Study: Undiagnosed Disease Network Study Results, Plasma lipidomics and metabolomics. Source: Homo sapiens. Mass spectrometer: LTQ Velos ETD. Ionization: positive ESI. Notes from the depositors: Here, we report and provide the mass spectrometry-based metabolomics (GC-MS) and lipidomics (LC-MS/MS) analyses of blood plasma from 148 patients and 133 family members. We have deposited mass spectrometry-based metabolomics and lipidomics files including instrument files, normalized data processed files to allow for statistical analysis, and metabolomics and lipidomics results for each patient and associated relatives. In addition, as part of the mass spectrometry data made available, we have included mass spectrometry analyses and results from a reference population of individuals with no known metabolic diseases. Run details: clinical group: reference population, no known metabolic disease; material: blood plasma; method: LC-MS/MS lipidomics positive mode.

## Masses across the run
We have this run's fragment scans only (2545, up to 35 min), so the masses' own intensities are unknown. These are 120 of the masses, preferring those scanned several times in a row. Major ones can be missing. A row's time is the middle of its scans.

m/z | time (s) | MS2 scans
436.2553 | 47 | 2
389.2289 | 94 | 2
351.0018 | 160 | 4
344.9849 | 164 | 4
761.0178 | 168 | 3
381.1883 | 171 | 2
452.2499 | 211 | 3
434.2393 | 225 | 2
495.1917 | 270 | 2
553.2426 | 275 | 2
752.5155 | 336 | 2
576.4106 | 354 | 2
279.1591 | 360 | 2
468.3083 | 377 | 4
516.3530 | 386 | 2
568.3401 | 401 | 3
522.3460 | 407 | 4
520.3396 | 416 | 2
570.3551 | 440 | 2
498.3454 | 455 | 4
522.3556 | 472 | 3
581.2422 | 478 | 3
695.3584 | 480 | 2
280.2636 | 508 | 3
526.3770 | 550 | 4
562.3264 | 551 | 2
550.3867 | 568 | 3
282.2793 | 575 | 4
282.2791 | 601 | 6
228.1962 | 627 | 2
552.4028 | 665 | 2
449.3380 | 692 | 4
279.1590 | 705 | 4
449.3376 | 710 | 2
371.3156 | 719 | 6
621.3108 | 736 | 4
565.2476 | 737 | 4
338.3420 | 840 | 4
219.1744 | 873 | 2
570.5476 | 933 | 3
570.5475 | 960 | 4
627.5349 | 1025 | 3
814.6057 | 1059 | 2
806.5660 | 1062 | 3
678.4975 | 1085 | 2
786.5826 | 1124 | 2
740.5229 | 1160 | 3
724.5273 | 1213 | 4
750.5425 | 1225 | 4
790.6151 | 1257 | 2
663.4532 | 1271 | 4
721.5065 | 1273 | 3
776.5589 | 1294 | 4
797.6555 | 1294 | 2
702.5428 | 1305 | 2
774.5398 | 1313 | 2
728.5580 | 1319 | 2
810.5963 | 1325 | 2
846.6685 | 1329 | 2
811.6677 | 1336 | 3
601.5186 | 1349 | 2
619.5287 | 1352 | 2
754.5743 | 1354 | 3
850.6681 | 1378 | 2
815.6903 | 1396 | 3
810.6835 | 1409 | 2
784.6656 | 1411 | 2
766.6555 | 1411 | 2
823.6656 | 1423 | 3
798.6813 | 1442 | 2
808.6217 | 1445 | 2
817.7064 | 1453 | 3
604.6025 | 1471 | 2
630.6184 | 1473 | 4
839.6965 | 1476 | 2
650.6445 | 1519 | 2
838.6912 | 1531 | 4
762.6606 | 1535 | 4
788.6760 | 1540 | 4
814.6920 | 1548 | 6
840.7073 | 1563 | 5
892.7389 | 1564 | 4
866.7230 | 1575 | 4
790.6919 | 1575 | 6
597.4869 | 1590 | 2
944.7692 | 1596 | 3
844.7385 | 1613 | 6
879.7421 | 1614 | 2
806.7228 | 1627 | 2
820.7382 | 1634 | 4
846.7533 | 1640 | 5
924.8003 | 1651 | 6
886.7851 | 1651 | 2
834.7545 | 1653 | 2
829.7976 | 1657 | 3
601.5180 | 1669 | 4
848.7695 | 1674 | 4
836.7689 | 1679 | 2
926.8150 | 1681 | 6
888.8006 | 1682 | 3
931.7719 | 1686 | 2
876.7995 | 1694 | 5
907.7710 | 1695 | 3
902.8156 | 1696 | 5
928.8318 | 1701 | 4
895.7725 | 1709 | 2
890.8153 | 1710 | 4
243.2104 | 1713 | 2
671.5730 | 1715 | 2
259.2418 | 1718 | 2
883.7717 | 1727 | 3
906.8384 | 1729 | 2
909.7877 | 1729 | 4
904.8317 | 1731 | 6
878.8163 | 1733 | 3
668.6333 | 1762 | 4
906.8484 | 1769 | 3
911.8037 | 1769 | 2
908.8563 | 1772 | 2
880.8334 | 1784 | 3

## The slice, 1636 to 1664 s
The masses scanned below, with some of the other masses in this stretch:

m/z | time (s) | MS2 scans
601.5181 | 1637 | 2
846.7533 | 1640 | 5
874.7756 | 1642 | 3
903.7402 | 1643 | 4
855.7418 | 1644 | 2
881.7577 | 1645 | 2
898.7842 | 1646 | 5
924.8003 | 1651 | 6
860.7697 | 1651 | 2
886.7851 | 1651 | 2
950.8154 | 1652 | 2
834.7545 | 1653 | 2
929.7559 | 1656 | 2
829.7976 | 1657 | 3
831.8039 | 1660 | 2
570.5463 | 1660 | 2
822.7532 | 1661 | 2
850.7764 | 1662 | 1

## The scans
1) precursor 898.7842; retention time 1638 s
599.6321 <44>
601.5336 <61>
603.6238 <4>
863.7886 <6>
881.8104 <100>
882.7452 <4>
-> Best ion formula, uncertain: C57H104NO6+.

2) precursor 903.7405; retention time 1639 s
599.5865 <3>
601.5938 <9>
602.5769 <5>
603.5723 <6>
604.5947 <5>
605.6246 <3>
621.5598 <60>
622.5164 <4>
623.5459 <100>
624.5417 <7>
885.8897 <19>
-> Best ion formula, uncertain: C57H100NaO6+. Another ion of the same compound would help confirm this.

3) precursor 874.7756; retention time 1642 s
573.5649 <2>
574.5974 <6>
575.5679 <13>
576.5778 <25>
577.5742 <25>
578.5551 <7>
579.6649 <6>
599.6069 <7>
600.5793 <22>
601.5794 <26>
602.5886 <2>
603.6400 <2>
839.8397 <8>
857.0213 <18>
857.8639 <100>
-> Best ion formula, uncertain: C55H102NO6+. What was isolated is the M+2 isotope of that ion.

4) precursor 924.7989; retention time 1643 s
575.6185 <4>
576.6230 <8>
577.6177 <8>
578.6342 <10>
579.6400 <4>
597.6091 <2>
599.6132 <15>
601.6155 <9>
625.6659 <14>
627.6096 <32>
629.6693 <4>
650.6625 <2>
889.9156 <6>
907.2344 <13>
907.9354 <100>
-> Best ion formula, uncertain: C59H106NO6+. Much of the strong signal is not assigned to this ion.

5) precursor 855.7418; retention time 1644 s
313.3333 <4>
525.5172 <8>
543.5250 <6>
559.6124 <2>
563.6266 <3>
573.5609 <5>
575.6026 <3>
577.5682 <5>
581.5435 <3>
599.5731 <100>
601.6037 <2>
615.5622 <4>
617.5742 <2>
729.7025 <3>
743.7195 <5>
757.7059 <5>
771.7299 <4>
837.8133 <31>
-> Best ion formula, uncertain: C55H99O6+. Another ion of the same compound would help confirm this.

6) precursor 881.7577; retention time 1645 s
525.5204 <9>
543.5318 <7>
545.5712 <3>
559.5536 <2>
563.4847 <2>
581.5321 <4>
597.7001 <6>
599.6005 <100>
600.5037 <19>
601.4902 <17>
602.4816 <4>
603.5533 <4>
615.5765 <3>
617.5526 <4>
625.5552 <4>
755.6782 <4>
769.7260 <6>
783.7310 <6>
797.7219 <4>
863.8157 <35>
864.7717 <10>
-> Best ion formula, uncertain: C57H101O6+.

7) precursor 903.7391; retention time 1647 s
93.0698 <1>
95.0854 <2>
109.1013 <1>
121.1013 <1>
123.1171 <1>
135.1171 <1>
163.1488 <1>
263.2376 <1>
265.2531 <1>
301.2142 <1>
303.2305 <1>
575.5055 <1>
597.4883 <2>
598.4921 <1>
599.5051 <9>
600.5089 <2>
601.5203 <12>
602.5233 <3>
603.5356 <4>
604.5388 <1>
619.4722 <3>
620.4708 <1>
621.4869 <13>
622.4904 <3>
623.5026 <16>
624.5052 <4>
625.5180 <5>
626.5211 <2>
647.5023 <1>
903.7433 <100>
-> Likely formula C57H100O6 ([M+Na]+, ion C57H100NaO6+).
Peak formulas, by exact mass: 95.0854: C7H11+ | 109.1013: C8H13+ | 121.1013: C9H13+ | 123.1171: C9H15+ | 135.1171: C10H15+ | 263.2376: C18H31O+ | 265.2531: C18H33O+ | 303.2305: C18H32NaO2+ | 575.5055: C37H67O4+ | 597.4883: C39H65O4+ | 599.5051: C39H67O4+ | 601.5203: C39H69O4+ | 603.5356: C39H71O4+ | 619.4722: C39H64NaO4+ | 647.5023: C41H68NaO4+ | 903.7433: C57H100NaO6+ (precursor)

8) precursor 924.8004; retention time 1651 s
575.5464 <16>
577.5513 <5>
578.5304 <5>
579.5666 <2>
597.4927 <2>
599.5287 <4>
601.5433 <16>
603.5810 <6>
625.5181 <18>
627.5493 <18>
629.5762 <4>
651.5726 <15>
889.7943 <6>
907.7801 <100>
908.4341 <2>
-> Composition C59H106NO6+; not identified further. A better scan would help confirm this.

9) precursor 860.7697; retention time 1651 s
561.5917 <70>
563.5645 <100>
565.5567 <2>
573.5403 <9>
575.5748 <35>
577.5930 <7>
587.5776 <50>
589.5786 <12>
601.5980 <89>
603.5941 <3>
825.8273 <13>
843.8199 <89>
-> Composition C54H102NO6+; not identified further. A better scan would help confirm this.

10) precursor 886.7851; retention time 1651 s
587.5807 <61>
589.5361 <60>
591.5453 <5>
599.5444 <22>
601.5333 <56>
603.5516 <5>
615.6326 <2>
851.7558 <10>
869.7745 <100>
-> Best ion formula, uncertain: C56H104NO6+.

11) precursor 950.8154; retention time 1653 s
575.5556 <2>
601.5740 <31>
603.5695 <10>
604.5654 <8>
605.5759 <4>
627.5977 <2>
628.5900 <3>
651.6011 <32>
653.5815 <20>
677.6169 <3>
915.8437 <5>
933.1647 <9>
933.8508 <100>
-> Best ion formula, uncertain: C61H108NO6+. Much of the strong signal is not assigned to this ion.

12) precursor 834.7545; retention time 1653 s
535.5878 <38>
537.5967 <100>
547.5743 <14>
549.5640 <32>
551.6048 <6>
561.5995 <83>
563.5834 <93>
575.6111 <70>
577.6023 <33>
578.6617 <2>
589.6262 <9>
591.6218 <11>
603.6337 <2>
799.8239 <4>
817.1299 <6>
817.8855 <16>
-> Best ion formula, uncertain: C52H100NO6+.
Peak formulas, by exact mass: 537.5967: C37H77O+ | 561.5995: C39H77O+ | 575.6111: C40H79O+ | 589.6262: C41H81O+

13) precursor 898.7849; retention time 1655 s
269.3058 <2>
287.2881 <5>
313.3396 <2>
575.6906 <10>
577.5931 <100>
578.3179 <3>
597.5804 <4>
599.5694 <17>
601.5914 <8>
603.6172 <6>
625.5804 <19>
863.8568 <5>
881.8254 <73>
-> Comes out with scan 7, and the two masses fit one molecule, C57H100O6, as [M+Na]+ there and [M+NH4]+ here. So this ion is probably C57H104NO6+.
Peak formulas, by exact mass: 577.5931: C39H77O2+ | 597.5804: C38H77O4+ | 601.5914: C41H77O2+ | 625.5804: C42H75NO2+•

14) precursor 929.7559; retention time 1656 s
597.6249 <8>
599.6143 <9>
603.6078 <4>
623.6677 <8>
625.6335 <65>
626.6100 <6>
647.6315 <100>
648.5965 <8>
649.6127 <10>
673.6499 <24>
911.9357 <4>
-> Best ion formula, uncertain: C59H102NaO6+.
Peak formulas, by exact mass: 599.6143: C42H79O+

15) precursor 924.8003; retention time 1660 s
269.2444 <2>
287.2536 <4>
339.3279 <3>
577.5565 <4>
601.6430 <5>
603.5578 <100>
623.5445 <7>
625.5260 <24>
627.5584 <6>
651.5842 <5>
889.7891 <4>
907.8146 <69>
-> Best ion formula, uncertain: C59H106NO6+.
Peak formulas, by exact mass: 577.5565: C38H73O3+ | 603.5578: C36H75O6+

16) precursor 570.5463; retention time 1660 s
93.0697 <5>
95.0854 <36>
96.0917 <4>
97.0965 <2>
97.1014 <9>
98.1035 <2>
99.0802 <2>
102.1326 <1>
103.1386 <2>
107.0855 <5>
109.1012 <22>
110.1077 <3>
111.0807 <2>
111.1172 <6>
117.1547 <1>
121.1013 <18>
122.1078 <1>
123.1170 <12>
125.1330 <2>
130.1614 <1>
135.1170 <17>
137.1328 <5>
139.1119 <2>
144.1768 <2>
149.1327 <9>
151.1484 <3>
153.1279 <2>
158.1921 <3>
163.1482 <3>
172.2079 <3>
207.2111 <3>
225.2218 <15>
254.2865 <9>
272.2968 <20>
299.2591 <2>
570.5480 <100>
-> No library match. No confident formula. Small ions: 163.1482 C12H19+, 151.1484 C11H19+, 149.1327 C11H17+, 139.1119 C9H15O+, 137.1328 C10H17+, 135.1170 C10H15+, 125.1330 C9H17+, 123.1170 C9H15+, 121.1013 C9H13+, 111.1172 C8H15+, 111.0807 C7H11O+, 109.1012 C8H13+, 107.0855 C8H11+, 97.1014 C7H13+, 95.0854 C7H11+, 93.0697 C7H9+.

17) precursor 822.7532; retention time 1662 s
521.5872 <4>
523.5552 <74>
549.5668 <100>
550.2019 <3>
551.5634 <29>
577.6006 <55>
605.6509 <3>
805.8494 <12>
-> Composition C51H100NO6+; not identified further. A better scan would help confirm this.

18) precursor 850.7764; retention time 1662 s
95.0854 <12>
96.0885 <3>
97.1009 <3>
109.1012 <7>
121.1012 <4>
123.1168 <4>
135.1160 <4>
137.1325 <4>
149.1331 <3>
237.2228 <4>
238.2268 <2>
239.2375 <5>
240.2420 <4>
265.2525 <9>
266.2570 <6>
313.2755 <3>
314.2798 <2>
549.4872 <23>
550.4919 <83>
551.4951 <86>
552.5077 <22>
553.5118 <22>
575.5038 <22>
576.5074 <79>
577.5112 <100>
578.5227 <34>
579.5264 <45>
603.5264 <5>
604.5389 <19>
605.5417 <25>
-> Composition C53H102NO6+; not identified further. What was isolated is the M+2 isotope of that ion.

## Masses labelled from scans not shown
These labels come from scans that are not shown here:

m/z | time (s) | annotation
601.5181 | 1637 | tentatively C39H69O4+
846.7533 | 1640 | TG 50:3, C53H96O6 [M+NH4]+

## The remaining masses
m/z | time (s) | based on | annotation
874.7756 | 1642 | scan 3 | perhaps an isotope peak of C55H102NO6+
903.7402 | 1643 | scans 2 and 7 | probably C57H100O6 [M+Na]+
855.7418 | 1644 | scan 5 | tentatively C55H99O6+
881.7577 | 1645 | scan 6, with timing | probably [M+H]+ of the molecule that gives 903.7402 (C57H100O6)
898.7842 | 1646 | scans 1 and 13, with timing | probably [M+NH4]+ of the molecule that gives 903.7402 (C57H100O6)
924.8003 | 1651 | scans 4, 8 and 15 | tentatively C59H106NO6+ (the spectrum may be mixed)
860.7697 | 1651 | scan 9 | probably C54H102NO6+
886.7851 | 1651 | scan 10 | tentatively C56H104NO6+
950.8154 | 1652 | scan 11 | tentatively C61H108NO6+ (the spectrum may be mixed)
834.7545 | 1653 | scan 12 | tentatively C52H100NO6+
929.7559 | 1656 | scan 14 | tentatively C59H102NaO6+
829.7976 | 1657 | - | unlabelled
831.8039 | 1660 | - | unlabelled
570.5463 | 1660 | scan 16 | unlabelled
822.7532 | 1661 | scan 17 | probably C51H100NO6+
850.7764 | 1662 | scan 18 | perhaps an isotope peak of C53H102NO6+

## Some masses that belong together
- At 1643 s, 3 masses probably come from one molecule, C57H100O6: 903.7402 [M+Na]+, 881.7577 [M+H]+ and 898.7842 [M+NH4]+.